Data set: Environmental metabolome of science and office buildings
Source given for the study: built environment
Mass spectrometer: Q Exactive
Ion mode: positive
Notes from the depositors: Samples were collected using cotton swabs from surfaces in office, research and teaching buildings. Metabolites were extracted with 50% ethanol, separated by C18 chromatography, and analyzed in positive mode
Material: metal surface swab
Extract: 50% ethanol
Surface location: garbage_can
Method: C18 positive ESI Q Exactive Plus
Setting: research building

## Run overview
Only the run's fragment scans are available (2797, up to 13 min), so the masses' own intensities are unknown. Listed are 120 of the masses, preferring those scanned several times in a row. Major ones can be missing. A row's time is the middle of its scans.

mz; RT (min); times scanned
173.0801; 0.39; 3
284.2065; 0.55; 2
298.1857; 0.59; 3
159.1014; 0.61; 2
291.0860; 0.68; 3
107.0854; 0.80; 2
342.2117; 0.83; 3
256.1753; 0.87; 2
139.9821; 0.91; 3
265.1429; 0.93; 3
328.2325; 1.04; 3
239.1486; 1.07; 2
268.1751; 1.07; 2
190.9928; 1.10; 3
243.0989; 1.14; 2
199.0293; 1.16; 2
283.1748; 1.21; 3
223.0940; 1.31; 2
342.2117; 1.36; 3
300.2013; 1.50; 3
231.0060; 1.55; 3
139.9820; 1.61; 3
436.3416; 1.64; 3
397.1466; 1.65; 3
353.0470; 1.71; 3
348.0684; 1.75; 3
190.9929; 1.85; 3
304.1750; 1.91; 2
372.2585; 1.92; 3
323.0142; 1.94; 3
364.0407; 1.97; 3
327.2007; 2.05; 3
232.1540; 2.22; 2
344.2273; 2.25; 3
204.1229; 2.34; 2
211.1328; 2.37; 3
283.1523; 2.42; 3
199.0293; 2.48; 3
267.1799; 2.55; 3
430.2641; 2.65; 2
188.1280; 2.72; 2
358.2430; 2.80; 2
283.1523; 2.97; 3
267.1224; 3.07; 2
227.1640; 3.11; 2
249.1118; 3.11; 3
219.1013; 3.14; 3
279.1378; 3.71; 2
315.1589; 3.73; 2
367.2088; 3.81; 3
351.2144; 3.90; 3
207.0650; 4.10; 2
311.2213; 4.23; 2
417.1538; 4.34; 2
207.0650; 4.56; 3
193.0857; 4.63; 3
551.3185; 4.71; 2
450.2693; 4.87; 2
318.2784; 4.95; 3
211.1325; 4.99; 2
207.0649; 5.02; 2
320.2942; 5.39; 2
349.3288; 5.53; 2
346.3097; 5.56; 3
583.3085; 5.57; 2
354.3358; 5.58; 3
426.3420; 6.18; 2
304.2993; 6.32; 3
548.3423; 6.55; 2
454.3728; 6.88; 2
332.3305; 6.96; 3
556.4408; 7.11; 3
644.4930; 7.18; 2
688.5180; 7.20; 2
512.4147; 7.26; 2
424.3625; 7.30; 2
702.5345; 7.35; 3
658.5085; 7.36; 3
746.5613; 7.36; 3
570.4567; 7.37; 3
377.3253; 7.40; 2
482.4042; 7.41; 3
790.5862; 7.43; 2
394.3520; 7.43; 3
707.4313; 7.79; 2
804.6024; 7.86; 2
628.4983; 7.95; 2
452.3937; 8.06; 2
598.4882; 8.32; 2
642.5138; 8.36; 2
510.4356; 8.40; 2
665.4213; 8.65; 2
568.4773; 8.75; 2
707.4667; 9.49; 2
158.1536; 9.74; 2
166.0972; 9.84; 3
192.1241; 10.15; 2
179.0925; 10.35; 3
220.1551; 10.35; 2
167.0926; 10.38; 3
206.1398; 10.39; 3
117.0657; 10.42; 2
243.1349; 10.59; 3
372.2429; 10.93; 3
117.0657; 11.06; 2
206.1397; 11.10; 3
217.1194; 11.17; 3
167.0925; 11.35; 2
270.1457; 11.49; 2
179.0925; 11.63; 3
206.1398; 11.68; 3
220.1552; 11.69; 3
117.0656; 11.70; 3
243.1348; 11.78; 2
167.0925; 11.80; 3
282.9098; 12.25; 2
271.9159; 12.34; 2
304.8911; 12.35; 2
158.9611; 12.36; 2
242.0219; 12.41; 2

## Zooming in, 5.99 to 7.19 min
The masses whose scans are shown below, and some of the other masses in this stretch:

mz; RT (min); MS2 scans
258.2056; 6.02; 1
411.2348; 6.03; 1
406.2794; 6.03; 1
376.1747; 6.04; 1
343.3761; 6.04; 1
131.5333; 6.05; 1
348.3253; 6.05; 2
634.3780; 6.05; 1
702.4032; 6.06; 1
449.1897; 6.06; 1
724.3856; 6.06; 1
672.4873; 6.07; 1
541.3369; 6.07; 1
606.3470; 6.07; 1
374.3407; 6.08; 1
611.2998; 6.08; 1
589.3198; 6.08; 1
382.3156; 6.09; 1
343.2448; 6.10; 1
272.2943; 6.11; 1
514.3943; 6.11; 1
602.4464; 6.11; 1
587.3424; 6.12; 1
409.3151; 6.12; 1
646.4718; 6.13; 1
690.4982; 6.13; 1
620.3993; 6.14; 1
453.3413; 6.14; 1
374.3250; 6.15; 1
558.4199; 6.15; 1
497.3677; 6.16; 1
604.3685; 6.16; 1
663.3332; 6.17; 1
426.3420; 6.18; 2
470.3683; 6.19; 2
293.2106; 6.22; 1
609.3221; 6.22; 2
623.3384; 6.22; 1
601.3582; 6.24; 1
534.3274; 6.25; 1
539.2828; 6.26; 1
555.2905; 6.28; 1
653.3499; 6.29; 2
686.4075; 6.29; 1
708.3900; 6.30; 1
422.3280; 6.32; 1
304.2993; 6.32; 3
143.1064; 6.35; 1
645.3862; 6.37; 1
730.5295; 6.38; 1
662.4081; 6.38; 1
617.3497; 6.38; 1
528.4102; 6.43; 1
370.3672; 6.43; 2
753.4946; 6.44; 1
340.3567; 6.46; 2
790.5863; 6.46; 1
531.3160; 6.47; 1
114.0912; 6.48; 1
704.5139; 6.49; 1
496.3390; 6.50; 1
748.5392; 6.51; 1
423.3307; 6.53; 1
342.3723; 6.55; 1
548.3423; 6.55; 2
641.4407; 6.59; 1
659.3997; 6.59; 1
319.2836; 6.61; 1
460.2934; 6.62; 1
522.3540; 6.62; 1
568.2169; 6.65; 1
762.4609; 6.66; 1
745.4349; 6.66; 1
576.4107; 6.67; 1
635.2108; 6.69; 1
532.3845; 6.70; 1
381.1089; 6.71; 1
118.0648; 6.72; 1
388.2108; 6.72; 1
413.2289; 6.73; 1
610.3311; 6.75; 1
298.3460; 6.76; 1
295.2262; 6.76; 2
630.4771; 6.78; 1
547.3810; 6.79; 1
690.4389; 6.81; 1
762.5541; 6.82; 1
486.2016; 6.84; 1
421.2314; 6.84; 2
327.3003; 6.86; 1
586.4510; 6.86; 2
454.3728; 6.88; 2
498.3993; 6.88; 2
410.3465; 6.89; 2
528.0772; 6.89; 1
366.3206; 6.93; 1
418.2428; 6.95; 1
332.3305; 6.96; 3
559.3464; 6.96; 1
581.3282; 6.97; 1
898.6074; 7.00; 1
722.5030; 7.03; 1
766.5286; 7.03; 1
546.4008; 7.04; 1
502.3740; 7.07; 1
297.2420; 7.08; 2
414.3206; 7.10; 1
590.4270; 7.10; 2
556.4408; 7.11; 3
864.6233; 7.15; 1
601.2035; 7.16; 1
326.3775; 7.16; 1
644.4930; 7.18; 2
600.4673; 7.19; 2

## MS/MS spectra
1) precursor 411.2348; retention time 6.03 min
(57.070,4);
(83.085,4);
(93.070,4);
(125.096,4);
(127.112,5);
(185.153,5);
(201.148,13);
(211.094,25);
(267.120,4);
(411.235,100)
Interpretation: Tentative composition C20H36NaO7+.
Peaks:
411.235 C20H36NaO7+ precursor
267.120 C12H20NaO5+
211.094 C9H16NaO4+
201.148 C11H21O3+
185.153 C11H21O2+
127.112 C8H15O+
125.096 C8H13O+
93.070 C7H9+
83.085 C6H11+
57.070 C4H9+

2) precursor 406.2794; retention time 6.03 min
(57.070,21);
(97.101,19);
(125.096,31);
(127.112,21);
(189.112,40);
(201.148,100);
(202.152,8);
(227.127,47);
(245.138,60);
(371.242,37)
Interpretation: Tentative composition C20H40NO7+.
Peaks:
371.242 C20H35O6+ loss of H2O + NH3
245.138 C12H21O5+
201.148 C11H21O3+
189.112 C9H17O4+
127.112 C8H15O+
125.096 C8H13O+
97.101 C7H13+
57.070 C4H9+

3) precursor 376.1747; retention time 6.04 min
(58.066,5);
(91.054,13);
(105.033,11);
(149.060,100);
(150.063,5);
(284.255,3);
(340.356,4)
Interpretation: Likely Triethylene glycol dibenzoate, O=C(OCCOCCOCCOC(=O)c1ccccc1)c1ccccc1 (C20H22O6, [M+NH4]+). Estimated probability 0.82.
Peaks:
149.060 C9H9O2+ (*CCOC(=O)c1ccccc1)
105.033 C7H5O+ benzoyl
91.054 C7H7+
Structure candidates for C20H22O6 [M+NH4]+, most likely first:
Triethylene glycol dibenzoate, O=C(OCCOCCOCCOC(=O)c1ccccc1)c1ccccc1: 0.82
other: 0.18

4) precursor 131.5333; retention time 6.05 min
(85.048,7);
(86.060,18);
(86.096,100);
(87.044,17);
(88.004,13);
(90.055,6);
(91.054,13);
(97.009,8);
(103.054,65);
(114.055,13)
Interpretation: Formula: undetermined. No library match.

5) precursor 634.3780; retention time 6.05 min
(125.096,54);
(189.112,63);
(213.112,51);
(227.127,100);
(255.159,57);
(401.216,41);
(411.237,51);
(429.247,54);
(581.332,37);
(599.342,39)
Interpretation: Tentative composition C31H56NO12+.
Peaks:
599.342 C31H51O11+ loss of H2O + NH3
581.332 C31H49O10+ loss of 2 H2O + NH3
429.247 C22H37O8+
411.237 C22H35O7+
401.216 C20H33O8+
255.159 C14H23O4+
227.127 C12H19O4+
213.112 C11H17O4+
189.112 C9H17O4+
125.096 C8H13O+

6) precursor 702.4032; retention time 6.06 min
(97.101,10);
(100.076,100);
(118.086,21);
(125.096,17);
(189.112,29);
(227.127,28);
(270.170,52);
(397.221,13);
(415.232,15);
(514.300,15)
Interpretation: Ranked ion formulas (unconfirmed): C35H60NO13+, score 0.72. Under C35H60NO13+: peaks explained: 514.300 C26H44NO9+, 415.232 C21H35O8+, 397.221 C21H33O7+, 270.170 C14H24NO4+, 227.127 C12H19O4+, 189.112 C9H17O4+, 125.096 C8H13O+, 118.086 C5H12NO2+, 100.076 C5H10NO+, 97.101 C7H13+. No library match.

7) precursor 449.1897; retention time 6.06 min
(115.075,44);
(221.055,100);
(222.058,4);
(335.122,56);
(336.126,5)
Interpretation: C18H35NaO9P+; most likely C18H35O9P as [M+Na]+. No structure assigned. Estimated probability 0.70.
Peaks:
335.122 C12H25NaO7P+
221.055 C6H15NaO5P+
115.075 C6H11O2+
Structure candidates for C18H35O9P [M+Na]+, most likely first:
CCCCOCCOP(=O)(OCCOC(=O)CCC)OCCOC(=O)CCC (in silico): 0.13
CCCCOCCOP(=O)(OCCOC(=O)C(C)C)OCCOC(=O)C(C)C (in silico): 0.06
other: 0.81

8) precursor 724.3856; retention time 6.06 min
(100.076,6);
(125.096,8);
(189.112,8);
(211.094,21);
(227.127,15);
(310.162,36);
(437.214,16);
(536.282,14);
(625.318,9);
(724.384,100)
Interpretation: Fragments with one fitting formula: 125.096 C8H13O+, 100.076 C5H10NO+. Ranked ion formulas (unconfirmed): C35H59NNaO13+, score 0.16. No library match.

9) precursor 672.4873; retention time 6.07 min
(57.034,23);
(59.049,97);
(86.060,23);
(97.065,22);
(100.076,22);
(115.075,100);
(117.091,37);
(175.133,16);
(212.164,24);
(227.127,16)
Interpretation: C33H70NO12+; most likely C33H69NO12 as [M+H]+. No structure assigned. Estimated probability 0.75.
Peaks:
227.127 C12H19O4+
212.164 C12H22NO2+
175.133 C9H19O3+
117.091 C6H13O2+
115.075 C6H11O2+
100.076 C5H10NO+
97.065 C6H9O+
86.060 C4H8NO+
59.049 C3H7O+
57.034 C3H5O+
Structure candidates for C33H69NO12 [M+H]+, most likely first:
CC(O)COC(C)COC(C)COCCN(CCOCC(C)OCC(C)OCC(C)O)CCOC(C)COC(C)COC(C)CO: 0.43
CCC(CO)(CON)COCC(CC)(COCC(C)OCC(CC)(COCC(C)O)COC(C)COC(C)CO)COC(C)CO: 0.03
other: 0.54

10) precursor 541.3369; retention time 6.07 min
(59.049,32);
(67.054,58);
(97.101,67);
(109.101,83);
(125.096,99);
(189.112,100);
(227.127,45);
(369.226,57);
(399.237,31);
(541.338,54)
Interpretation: Tentative composition C29H49O9+. This scan alone may not settle the call. Estimated probability 0.74.
Peaks:
541.338 C29H49O9+ precursor
399.237 C21H35O7+
369.226 C20H33O6+
227.127 C12H19O4+
189.112 C9H17O4+
125.096 C8H13O+
109.101 C8H13+
97.101 C7H13+
67.054 C5H7+
59.049 C3H7O+

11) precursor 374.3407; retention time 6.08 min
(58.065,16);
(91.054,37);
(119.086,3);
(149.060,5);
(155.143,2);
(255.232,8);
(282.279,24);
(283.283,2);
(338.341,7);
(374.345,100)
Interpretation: Ranked ion formulas (unconfirmed): C25H44NO+, score 0.68. If right, neutral C25H43NO, [M+H]+. Under C25H44NO+: assigned product ions: 282.279 C18H36NO+, 155.143 C10H19O+, 119.086 C9H11+, 91.054 C7H7+, 58.065 C3H8N+. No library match.

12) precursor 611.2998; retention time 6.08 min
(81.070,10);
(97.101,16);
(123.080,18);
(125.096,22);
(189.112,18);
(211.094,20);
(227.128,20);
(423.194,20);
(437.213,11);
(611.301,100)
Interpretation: Fragments with one fitting formula: 125.096 C8H13O+, 123.080 C8H11O+, 97.101 C7H13+, 81.070 C6H9+. Formula: undetermined. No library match.

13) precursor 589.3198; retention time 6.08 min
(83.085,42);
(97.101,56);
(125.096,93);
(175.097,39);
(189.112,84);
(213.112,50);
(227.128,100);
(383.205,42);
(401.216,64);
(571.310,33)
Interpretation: Tentative composition C29H49O12+.
Peaks:
571.310 C29H47O11+ loss of H2O
401.216 C20H33O8+
383.205 C20H31O7+
227.128 C12H19O4+
213.112 C11H17O4+
189.112 C9H17O4+
175.097 C8H15O4+
125.096 C8H13O+
97.101 C7H13+
83.085 C6H11+

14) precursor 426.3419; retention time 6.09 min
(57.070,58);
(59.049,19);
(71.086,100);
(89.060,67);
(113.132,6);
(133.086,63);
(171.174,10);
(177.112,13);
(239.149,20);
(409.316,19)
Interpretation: Tentatively CCCCCCCCCOCCOCCOCCOCCOCCOCCO or a related isomer (C21H44O7, [M+NH4]+). Estimated probability 0.51.
Peaks:
409.316 C21H45O7+ loss of NH3
239.149 C10H23O6+
177.112 C8H17O4+
171.174 C11H23O+
133.086 C6H13O3+
113.132 C8H17+
89.060 C4H9O2+
71.086 C5H11+
59.049 C3H7O+
57.070 C4H9+
Structure candidates for C21H44O7 [M+NH4]+, most likely first:
CCCCCCCCCOCCOCCOCCOCCOCCOCCO: 0.37
CC(C)CCCCCCOCCOCCOCCOCCOCCOCCO (in silico): 0.04
other: 0.59

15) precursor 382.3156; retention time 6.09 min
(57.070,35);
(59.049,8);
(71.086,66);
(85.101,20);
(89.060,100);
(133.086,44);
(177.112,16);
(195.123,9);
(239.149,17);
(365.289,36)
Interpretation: Tentatively 3,6,9,12,15-Pentaoxatetracosan-1-ol, CCCCCCCCCOCCOCCOCCOCCOCCO or a related isomer (C19H40O6, [M+NH4]+). Estimated probability 0.51.
Peaks:
365.289 C19H41O6+ loss of NH3
239.149 C10H23O6+
195.123 C8H19O5+
177.112 C8H17O4+
133.086 C6H13O3+
89.060 C4H9O2+
85.101 C6H13+
71.086 C5H11+
59.049 C3H7O+
57.070 C4H9+
Structure candidates for C19H40O6 [M+NH4]+, most likely first:
3,6,9,12,15-Pentaoxatetracosan-1-ol, CCCCCCCCCOCCOCCOCCOCCOCCO: 0.37
CCC(C)CCCCCOCCOCCOCCOCCOCCO: 0.07
CCCCCCC(C)COCCOCCOCCOCCOCCO: 0.07
CCCC(C)CCCCOCCOCCOCCOCCOCCO: 0.05
CCCCCC(C)CCOCCOCCOCCOCCOCCO: 0.05
other: 0.39

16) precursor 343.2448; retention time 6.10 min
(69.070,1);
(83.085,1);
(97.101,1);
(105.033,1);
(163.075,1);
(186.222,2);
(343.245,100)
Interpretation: The ion is C17H36NaO5+. This ion alone may not settle the call.

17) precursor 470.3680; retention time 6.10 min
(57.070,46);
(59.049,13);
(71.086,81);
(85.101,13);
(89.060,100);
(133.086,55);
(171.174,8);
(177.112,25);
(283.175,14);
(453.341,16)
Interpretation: Tentatively CCCCCCCCCOCCOCCOCCOCCOCCOCCOCCO or a related isomer (C23H48O8, [M+NH4]+). Estimated probability 0.52.
Peaks:
453.341 C23H49O8+ loss of NH3
283.175 C12H27O7+
177.112 C8H17O4+
171.174 C11H23O+
133.086 C6H13O3+
89.060 C4H9O2+
85.101 C6H13+
71.086 C5H11+
59.049 C3H7O+
57.070 C4H9+
Structure candidates for C23H48O8 [M+NH4]+, most likely first:
CCCCCCCCCOCCOCCOCCOCCOCCOCCOCCO: 0.41
CCC(C)CCCCCOCCOCCOCCOCCOCCOCCOCCO (in silico): 0.03
CC(C)CCCCCCOCCOCCOCCOCCOCCOCCOCCO (in silico): 0.03
other: 0.53

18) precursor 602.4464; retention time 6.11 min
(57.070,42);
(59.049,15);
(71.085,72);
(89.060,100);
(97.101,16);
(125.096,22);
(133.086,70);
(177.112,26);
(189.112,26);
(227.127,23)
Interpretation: [M+NH4]+ of C29H60O11; best candidate, uncertain: CCCCCCCCCOCCOCCOCCOCCOCCOCCOCCOCCOCCOCCO. Estimated probability 0.55.
Peaks:
227.127 C12H19O4+
189.112 C9H17O4+
177.112 C8H17O4+
133.086 C6H13O3+
125.096 C8H13O+
97.101 C7H13+
89.060 C4H9O2+
71.085 C5H11+
59.049 C3H7O+
57.070 C4H9+
Structure candidates for C29H60O11 [M+NH4]+, most likely first:
CCCCCCCCCOCCOCCOCCOCCOCCOCCOCCOCCOCCOCCO: 0.55
other: 0.45

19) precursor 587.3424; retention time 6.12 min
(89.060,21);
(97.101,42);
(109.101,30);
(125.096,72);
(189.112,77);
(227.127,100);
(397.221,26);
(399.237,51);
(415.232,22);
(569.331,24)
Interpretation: Tentative composition C30H51O11+.
Peaks:
569.331 C30H49O10+ loss of H2O
415.232 C21H35O8+
399.237 C21H35O7+
397.221 C21H33O7+
227.127 C12H19O4+
189.112 C9H17O4+
125.096 C8H13O+
109.101 C8H13+
97.101 C7H13+
89.060 C4H9O2+

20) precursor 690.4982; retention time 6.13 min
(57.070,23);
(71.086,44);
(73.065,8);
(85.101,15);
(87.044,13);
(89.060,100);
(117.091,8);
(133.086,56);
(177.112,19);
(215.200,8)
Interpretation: [M+NH4]+ of C33H68O13; best candidate, uncertain: CCCCCCCCCOCCOCCOCCOCCOCCOCCOCCOCCOCCOCCOCCOCCO. Estimated probability 0.53.
Peaks:
215.200 C13H27O2+
177.112 C8H17O4+
133.086 C6H13O3+
117.091 C6H13O2+
89.060 C4H9O2+
87.044 C4H7O2+
85.101 C6H13+
73.065 C4H9O+
71.086 C5H11+
57.070 C4H9+
Structure candidates for C33H68O13 [M+NH4]+, most likely first:
CCCCCCCCCOCCOCCOCCOCCOCCOCCOCCOCCOCCOCCOCCOCCO: 0.53
other: 0.47

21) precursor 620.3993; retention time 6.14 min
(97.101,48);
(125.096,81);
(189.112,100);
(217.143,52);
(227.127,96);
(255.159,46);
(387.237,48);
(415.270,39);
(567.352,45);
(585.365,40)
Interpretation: C31H58NO11+; most likely C31H54O11 as [M+NH4]+. No structure assigned. Estimated probability 0.95.
Peaks:
567.352 C31H51O9+ loss of 2 H2O + NH3
387.237 C20H35O7+
255.159 C14H23O4+
227.127 C12H19O4+
217.143 C11H21O4+
189.112 C9H17O4+
125.096 C8H13O+
97.101 C7H13+

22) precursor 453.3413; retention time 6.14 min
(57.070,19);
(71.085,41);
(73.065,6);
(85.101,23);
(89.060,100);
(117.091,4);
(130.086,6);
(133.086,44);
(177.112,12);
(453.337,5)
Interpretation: Appears at about the same time as scan 17, and the two masses fit one molecule, C23H48O8, as [M+NH4]+ there and [M+H]+ here. [M+H]+ of C23H48O8; best candidate, uncertain: CCCCCCCCCOCCOCCOCCOCCOCCOCCOCCO. Estimated probability 0.55. Class: Organooxygen compounds.
Peaks:
453.337 C23H49O8+ precursor
177.112 C8H17O4+
133.086 C6H13O3+
117.091 C6H13O2+
89.060 C4H9O2+
85.101 C6H13+
73.065 C4H9O+
71.085 C5H11+
57.070 C4H9+
Structure candidates for C23H48O8 [M+H]+, most likely first:
CCCCCCCCCOCCOCCOCCOCCOCCOCCOCCO: 0.55
CC(C)CCCCCCOCCOCCOCCOCCOCCOCCOCCO (in silico): 0.03
other: 0.42

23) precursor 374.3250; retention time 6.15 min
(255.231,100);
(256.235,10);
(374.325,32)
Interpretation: Tentatively bis(2-hydroxyethyl)-methyl-(2-tetradecanoyloxyethyl)azanium, CCCCCCCCCCCCCC(=O)OCC[N+](C)(CCO)CCO or a related isomer (C21H44NO4, [M]+). Estimated probability 0.60.
Peaks:
374.325 C21H44NO4+ precursor
255.231 C16H31O2+

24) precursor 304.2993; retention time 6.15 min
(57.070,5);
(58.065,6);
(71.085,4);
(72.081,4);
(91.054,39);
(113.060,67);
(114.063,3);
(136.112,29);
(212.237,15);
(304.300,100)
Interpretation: C21H38N+; most likely C21H38N as [M]+. No structure assigned. Estimated probability 0.83.
Peaks:
304.300 C21H38N+ precursor
212.237 C14H30N+ loss of C7H8
136.112 C9H14N+
91.054 C7H7+
72.081 C4H10N+
71.085 C5H11+
58.065 C3H8N+
57.070 C4H9+
Structure candidates for C21H38N [M]+, most likely first:
benzyl-dodecan-2-yl-dimethylazanium, CCCCCCCCCCC(C)[N+](C)(C)Cc1ccccc1: 0.50
other: 0.50

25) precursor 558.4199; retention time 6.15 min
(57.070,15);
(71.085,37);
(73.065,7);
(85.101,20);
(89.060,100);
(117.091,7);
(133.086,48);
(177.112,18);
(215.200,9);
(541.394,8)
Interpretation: [M+NH4]+ of C27H56O10; best candidate, uncertain: CCCCCCCCCOCCOCCOCCOCCOCCOCCOCCOCCOCCO. Estimated probability 0.54.
Peaks:
541.394 C27H57O10+ loss of NH3
215.200 C13H27O2+
177.112 C8H17O4+
133.086 C6H13O3+
117.091 C6H13O2+
89.060 C4H9O2+
85.101 C6H13+
73.065 C4H9O+
71.085 C5H11+
57.070 C4H9+
Structure candidates for C27H56O10 [M+NH4]+, most likely first:
CCCCCCCCCOCCOCCOCCOCCOCCOCCOCCOCCOCCO: 0.54
other: 0.46

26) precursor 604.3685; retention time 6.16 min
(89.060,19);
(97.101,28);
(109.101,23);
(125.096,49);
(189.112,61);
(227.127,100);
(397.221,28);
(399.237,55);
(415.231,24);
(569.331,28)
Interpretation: Tentative composition C30H54NO11+.
Peaks:
569.331 C30H49O10+ loss of H2O + NH3
415.231 C21H35O8+
399.237 C21H35O7+
397.221 C21H33O7+
227.127 C12H19O4+
189.112 C9H17O4+
125.096 C8H13O+
109.101 C8H13+
97.101 C7H13+
89.060 C4H9O2+

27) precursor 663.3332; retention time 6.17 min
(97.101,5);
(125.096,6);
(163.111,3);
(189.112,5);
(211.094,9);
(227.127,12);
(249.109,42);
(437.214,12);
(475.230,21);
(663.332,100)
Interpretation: C33H52NaO12+; most likely C33H52O12 as [M+Na]+. No structure assigned. This ion alone may not settle the call. Estimated probability 0.73.
Peaks:
663.332 C33H52NaO12+ precursor
475.230 C24H36NaO8+
437.214 C21H34NaO8+
249.109 C12H18NaO4+
227.127 C12H19O4+
211.094 C9H16NaO4+
189.112 C9H17O4+
163.111 C11H15O+
125.096 C8H13O+
97.101 C7H13+

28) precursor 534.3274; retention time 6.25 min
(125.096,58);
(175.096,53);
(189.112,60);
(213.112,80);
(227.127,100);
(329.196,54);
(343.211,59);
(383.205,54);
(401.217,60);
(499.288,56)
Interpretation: Ranked ion formulas (unconfirmed): C26H48NO10+, score 0.58. If right, neutral C26H44O10, [M+NH4]+. Under C26H48NO10+: fragment formulas: 499.288 C26H43O9+, 401.217 C20H33O8+, 343.211 C18H31O6+, 329.196 C17H29O6+, 227.127 C12H19O4+, 213.112 C11H17O4+, 189.112 C9H17O4+, 175.096 C8H15O4+, 125.096 C8H13O+. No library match.

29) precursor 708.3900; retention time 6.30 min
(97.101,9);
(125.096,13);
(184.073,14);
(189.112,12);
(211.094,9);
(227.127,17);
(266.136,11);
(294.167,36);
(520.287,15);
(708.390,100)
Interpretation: Fragments with one fitting formula: 125.096 C8H13O+, 97.101 C7H13+. Ranked ion formulas (unconfirmed): C32H58N3O14+, score 0.17. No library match.

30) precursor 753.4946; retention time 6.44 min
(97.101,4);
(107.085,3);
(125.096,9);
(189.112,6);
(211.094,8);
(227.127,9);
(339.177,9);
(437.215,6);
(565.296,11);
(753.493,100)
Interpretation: Tentative composition C36H74NaO14+. This ion alone may not settle the call. Estimated probability 0.73.
Peaks:
753.493 C36H74NaO14+ precursor
227.127 C12H19O4+
189.112 C9H17O4+
125.096 C8H13O+
107.085 C8H11+
97.101 C7H13+

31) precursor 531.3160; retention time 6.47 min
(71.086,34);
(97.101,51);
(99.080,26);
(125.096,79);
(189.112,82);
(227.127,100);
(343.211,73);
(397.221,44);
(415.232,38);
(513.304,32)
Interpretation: The ion is C27H47O10+. Estimated probability 0.98.
Peaks:
513.304 C27H45O9+ loss of H2O
415.232 C21H35O8+
397.221 C21H33O7+
343.211 C18H31O6+
227.127 C12H19O4+
189.112 C9H17O4+
125.096 C8H13O+
99.080 C6H11O+
97.101 C7H13+
71.086 C5H11+

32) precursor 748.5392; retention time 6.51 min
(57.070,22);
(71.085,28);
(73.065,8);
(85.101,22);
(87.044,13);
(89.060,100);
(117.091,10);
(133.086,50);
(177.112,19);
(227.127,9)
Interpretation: Tentatively CCCCCCCCCCOCCOCCOCCOCCOCCOCCOCCOCCOCCOCCOCCOCCOCCO or a related isomer (C36H74O14, [M+NH4]+). Estimated probability 0.51.
Peaks:
227.127 C12H19O4+
177.112 C8H17O4+
133.086 C6H13O3+
117.091 C6H13O2+
89.060 C4H9O2+
87.044 C4H7O2+
85.101 C6H13+
73.065 C4H9O+
71.085 C5H11+
57.070 C4H9+
Structure candidates for C36H74O14 [M+NH4]+, most likely first:
CCCCCCCCCCOCCOCCOCCOCCOCCOCCOCCOCCOCCOCCOCCOCCOCCO: 0.38
other: 0.62

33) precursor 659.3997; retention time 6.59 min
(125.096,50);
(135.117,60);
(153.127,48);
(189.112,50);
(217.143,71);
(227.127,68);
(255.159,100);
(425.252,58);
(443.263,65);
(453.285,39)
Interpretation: C34H59O12+; most likely C34H58O12 as [M+H]+. No structure assigned. Estimated probability 0.96.
Peaks:
453.285 C25H41O7+
443.263 C23H39O8+
425.252 C23H37O7+
255.159 C14H23O4+
227.127 C12H19O4+
217.143 C11H21O4+
189.112 C9H17O4+
153.127 C10H17O+
135.117 C10H15+
125.096 C8H13O+

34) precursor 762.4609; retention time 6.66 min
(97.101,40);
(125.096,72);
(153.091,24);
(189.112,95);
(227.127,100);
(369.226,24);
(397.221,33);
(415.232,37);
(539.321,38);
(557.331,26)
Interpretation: Tentative composition C38H68NO14+. This ion alone may not settle the call. Estimated probability 0.80.
Peaks:
557.331 C29H49O10+
539.321 C29H47O9+
415.232 C21H35O8+
397.221 C21H33O7+
369.226 C20H33O6+
227.127 C12H19O4+
189.112 C9H17O4+
153.091 C9H13O2+
125.096 C8H13O+
97.101 C7H13+

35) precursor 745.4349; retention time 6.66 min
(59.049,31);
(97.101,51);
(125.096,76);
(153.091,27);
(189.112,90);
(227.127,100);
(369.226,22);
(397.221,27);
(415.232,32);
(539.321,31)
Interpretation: C38H65O14+; most likely C38H64O14 as [M+H]+. No structure assigned. Estimated probability 0.94.
Peaks:
539.321 C29H47O9+
415.232 C21H35O8+
397.221 C21H33O7+
369.226 C20H33O6+
227.127 C12H19O4+
189.112 C9H17O4+
153.091 C9H13O2+
125.096 C8H13O+
97.101 C7H13+
59.049 C3H7O+

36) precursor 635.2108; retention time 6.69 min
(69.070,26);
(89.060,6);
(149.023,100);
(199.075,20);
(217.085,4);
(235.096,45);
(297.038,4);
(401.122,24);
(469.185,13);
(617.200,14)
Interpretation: Tentative composition C34H35O12+. Estimated probability 0.60.
Peaks:
617.200 C34H33O11+ loss of H2O
469.185 C26H29O8+
401.122 C21H21O8+
297.038 C16H9O6+
235.096 C13H15O4+
217.085 C13H13O3+
199.075 C13H11O2+
149.023 C8H5O3+
89.060 C4H9O2+
69.070 C5H9+

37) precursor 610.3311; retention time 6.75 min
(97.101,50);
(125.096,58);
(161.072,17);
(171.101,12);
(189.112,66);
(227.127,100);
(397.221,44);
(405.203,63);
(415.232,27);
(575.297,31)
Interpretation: Fragments with one fitting formula: 171.101 C9H15O3+, 125.096 C8H13O+, 97.101 C7H13+. Formula: undetermined. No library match.

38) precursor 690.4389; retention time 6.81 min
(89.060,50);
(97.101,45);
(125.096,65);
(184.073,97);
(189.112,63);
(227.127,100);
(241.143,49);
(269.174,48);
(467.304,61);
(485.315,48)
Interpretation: Fragments with one fitting formula: 125.096 C8H13O+, 97.101 C7H13+, 89.060 C4H9O2+. Often a marker: 89.060 (polyethylene glycol unit); isomers are possible. Formula: undetermined. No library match.

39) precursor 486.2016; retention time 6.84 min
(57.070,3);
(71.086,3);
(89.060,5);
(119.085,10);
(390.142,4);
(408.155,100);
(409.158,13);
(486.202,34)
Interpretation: Neutral losses: C6H6 to 408.155. Fragments with one fitting formula: 119.085 C9H11+, 89.060 C4H9O2+. Ranked ion formulas (unconfirmed): C28H28N3O5+, score 0.40. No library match.

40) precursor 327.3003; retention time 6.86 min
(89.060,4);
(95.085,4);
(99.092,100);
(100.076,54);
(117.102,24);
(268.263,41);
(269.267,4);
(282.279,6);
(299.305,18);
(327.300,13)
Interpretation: C19H39N2O2+; most likely C19H38N2O2 as [M+H]+. No structure assigned. Estimated probability 0.97.
Peaks:
327.300 C19H39N2O2+ precursor
299.305 C18H39N2O+ loss of CO
282.279 C18H36NO+ loss of CH3NO
268.263 C17H34NO+ loss of C2H5NO
117.102 C5H13N2O+
100.076 C5H10NO+
99.092 C5H11N2+

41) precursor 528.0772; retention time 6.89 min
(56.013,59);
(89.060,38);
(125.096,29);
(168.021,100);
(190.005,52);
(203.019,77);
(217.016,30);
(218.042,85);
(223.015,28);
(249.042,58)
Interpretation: Tentative: Indoxacarb (C22H17ClF3N3O7, [M+H]+), COC(=O)N(C(=O)N1COC2(C(=O)OC)Cc3cc(Cl)ccc3C2=N1)c1ccc(OC(F)(F)F)cc1, or a close isomer.
Peaks:
249.042 C12H10ClN2O2+
56.013 C2H2NO+

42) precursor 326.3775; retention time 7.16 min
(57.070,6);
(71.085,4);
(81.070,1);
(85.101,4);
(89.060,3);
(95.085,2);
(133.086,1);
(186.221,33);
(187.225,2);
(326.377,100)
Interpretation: [M]+ of C22H48N: Didecyl-dimethylammonium, CCCCCCCCCC[N+](C)(C)CCCCCCCCCC, or an isomer much like it. Estimated probability 0.91. Class: Organonitrogen compounds.
Peaks:
326.377 C22H48N+ precursor
186.221 C12H28N+
85.101 C6H13+
71.085 C5H11+
57.070 C4H9+

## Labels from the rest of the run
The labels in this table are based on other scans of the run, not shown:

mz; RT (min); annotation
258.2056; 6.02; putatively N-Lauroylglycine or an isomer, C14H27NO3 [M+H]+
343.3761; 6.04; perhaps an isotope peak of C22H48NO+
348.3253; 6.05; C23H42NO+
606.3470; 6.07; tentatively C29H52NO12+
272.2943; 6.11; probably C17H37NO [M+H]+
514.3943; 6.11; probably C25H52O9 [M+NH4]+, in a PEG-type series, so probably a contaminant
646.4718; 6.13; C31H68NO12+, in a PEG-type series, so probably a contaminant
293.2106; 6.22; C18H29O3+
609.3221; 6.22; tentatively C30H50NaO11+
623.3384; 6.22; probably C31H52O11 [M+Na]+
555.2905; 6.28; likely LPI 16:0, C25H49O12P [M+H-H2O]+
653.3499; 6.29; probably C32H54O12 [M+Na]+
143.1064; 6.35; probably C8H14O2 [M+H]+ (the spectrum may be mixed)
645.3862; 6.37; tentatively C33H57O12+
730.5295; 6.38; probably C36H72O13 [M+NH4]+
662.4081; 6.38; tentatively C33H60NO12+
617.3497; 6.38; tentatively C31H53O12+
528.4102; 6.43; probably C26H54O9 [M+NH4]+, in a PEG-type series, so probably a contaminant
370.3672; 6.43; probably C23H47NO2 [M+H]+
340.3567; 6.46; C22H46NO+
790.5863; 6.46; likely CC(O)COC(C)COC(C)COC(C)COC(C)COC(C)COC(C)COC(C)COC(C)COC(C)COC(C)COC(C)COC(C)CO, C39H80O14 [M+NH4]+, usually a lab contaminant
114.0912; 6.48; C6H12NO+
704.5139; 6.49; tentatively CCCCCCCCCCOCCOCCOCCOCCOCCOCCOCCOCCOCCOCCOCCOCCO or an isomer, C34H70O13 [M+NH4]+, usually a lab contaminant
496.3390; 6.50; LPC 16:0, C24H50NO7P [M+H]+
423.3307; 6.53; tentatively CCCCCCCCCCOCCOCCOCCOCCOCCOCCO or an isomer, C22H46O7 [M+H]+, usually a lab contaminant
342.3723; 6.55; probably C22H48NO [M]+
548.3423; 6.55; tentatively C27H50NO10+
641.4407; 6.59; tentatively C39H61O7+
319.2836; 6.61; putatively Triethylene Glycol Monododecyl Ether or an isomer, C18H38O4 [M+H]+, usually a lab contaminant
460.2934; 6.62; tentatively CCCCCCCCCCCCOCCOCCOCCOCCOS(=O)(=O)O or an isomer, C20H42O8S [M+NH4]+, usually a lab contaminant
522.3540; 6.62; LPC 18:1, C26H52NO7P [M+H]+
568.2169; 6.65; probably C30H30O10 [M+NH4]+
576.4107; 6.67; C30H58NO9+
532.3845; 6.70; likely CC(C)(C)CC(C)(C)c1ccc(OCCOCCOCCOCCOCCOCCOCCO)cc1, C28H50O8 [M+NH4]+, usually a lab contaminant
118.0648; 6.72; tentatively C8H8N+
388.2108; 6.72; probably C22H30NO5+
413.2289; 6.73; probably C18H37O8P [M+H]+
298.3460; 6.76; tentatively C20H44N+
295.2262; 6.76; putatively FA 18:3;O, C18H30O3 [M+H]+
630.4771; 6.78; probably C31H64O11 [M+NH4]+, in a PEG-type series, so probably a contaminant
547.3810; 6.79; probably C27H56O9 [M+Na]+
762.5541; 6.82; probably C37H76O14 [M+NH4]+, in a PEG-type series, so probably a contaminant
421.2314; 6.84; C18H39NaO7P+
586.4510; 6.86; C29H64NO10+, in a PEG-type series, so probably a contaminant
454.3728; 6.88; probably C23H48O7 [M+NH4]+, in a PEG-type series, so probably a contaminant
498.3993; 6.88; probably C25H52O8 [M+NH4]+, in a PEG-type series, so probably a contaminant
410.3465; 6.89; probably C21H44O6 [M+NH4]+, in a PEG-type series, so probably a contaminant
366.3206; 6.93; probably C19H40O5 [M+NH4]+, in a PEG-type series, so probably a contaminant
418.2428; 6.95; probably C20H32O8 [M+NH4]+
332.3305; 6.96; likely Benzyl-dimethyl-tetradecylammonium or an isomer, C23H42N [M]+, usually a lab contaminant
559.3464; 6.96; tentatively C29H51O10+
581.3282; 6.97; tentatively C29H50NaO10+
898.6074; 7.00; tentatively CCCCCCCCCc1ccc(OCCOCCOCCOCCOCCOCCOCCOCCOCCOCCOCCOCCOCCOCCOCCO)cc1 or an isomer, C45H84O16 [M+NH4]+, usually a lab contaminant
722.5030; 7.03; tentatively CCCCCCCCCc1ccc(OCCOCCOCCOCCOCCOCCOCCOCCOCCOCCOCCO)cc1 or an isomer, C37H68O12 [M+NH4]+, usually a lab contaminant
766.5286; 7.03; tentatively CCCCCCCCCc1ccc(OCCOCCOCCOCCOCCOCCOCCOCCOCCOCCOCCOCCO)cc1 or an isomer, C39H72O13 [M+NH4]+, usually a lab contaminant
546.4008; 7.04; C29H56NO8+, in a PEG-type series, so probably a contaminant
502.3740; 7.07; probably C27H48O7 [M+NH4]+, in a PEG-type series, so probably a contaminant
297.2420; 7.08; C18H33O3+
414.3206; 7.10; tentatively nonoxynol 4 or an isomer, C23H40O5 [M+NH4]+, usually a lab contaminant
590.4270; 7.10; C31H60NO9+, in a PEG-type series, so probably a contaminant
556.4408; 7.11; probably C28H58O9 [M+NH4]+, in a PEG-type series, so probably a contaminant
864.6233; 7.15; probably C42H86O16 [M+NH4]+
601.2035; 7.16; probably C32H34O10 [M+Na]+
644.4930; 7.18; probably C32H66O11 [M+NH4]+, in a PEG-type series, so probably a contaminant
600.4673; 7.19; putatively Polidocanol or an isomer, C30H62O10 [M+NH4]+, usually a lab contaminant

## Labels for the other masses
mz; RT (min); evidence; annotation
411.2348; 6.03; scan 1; tentatively C20H36NaO7+
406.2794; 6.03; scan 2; tentatively C20H40NO7+
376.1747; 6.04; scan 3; likely Triethylene glycol dibenzoate, C20H22O6 [M+NH4]+, usually a lab contaminant
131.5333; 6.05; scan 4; unknown
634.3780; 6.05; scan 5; tentatively C31H56NO12+
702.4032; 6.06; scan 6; unknown
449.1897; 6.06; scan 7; probably C18H35O9P [M+Na]+
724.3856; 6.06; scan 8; unknown
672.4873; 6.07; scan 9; probably C33H69NO12 [M+H]+
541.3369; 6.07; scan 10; tentatively C29H49O9+
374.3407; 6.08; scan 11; unknown
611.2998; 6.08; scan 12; unknown
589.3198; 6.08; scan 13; tentatively C29H49O12+
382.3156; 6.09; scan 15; tentatively 3,6,9,12,15-Pentaoxatetracosan-1-ol or an isomer, C19H40O6 [M+NH4]+, usually a lab contaminant
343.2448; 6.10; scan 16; probably C17H36NaO5+
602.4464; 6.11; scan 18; tentatively CCCCCCCCCOCCOCCOCCOCCOCCOCCOCCOCCOCCOCCO, C29H60O11 [M+NH4]+, usually a lab contaminant
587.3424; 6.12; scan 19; tentatively C30H51O11+
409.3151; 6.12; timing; probably [M+H]+ of the molecule that gives 426.3420 (tentatively CCCCCCCCCOCCOCCOCCOCCOCCOCCO or an isomer), usually a lab contaminant
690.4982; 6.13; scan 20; tentatively CCCCCCCCCOCCOCCOCCOCCOCCOCCOCCOCCOCCOCCOCCOCCO, C33H68O13 [M+NH4]+, usually a lab contaminant
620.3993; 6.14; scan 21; probably C31H54O11 [M+NH4]+
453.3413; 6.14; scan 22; tentatively CCCCCCCCCOCCOCCOCCOCCOCCOCCOCCO, C23H48O8 [M+H]+, usually a lab contaminant
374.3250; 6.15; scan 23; tentatively bis(2-hydroxyethyl)-methyl-(2-tetradecanoyloxyethyl)azanium or an isomer, C21H44NO4 [M]+, usually a lab contaminant
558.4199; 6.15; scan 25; tentatively CCCCCCCCCOCCOCCOCCOCCOCCOCCOCCOCCOCCO, C27H56O10 [M+NH4]+, usually a lab contaminant
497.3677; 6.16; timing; probably [M+H]+ of the molecule that gives 514.3943 (C25H52O9), in a PEG-type series, so probably a contaminant
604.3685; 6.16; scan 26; tentatively C30H54NO11+
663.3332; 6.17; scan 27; probably C33H52O12 [M+Na]+
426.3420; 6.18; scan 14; tentatively CCCCCCCCCOCCOCCOCCOCCOCCOCCO or an isomer, C21H44O7 [M+NH4]+, usually a lab contaminant
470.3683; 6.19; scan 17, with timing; probably [M+NH4]+ of the molecule that gives 453.3413 (tentatively CCCCCCCCCOCCOCCOCCOCCOCCOCCOCCO), usually a lab contaminant
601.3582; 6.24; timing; probably [M+H]+ of the molecule that gives 623.3384 (C31H52O11)
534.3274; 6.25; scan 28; unknown
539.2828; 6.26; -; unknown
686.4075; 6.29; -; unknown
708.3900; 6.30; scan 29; unknown
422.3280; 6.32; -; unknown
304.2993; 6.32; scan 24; probably C21H38N [M]+
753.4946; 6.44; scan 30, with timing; probably [M+Na]+ of the molecule that gives 748.5392 (C36H74O14), usually a lab contaminant
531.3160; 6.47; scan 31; C27H47O10+
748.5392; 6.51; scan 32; tentatively CCCCCCCCCCOCCOCCOCCOCCOCCOCCOCCOCCOCCOCCOCCOCCOCCO or an isomer, C36H74O14 [M+NH4]+, usually a lab contaminant
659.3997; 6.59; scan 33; probably C34H58O12 [M+H]+
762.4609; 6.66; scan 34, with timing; probably [M+NH4]+ of the molecule that gives 745.4349 (C38H64O14)
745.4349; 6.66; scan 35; probably C38H64O14 [M+H]+
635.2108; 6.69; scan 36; tentatively C34H35O12+
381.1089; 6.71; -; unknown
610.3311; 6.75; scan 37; unknown
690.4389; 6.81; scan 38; unknown
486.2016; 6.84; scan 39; unknown
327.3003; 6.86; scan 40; probably C19H38N2O2 [M+H]+
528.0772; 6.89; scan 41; tentatively Indoxacarb or an isomer, C22H17ClF3N3O7 [M+H]+
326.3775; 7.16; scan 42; Didecyl-dimethylammonium or an isomer, C22H48N [M]+, usually a lab contaminant

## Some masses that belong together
- At 6.11 min, 2 masses probably come from one molecule, C25H52O9, in a PEG-type series, so probably a contaminant: 514.3943 [M+NH4]+ and 497.3677 [M+H]+.
- At 6.14 min, 2 masses probably come from one molecule, tentatively CCCCCCCCCOCCOCCOCCOCCOCCOCCOCCO (C23H48O8), usually a lab contaminant: 453.3413 [M+H]+ and 470.3683 [M+NH4]+.
- At 6.18 min, 2 masses probably come from one molecule, tentatively CCCCCCCCCOCCOCCOCCOCCOCCOCCO or an isomer (C21H44O7), usually a lab contaminant: 426.3420 [M+NH4]+ and 409.3151 [M+H]+.
- At 6.22 min, 2 masses probably come from one molecule, C31H52O11: 623.3384 [M+Na]+ and 601.3582 [M+H]+.
- At 6.51 min, 2 masses probably come from one molecule, tentatively CCCCCCCCCCOCCOCCOCCOCCOCCOCCOCCOCCOCCOCCOCCOCCOCCO or an isomer (C36H74O14), usually a lab contaminant: 748.5392 [M+NH4]+ and 753.4946 [M+Na]+.
- At 6.66 min, 2 masses probably come from one molecule, C38H64O14: 745.4349 [M+H]+ and 762.4609 [M+NH4]+.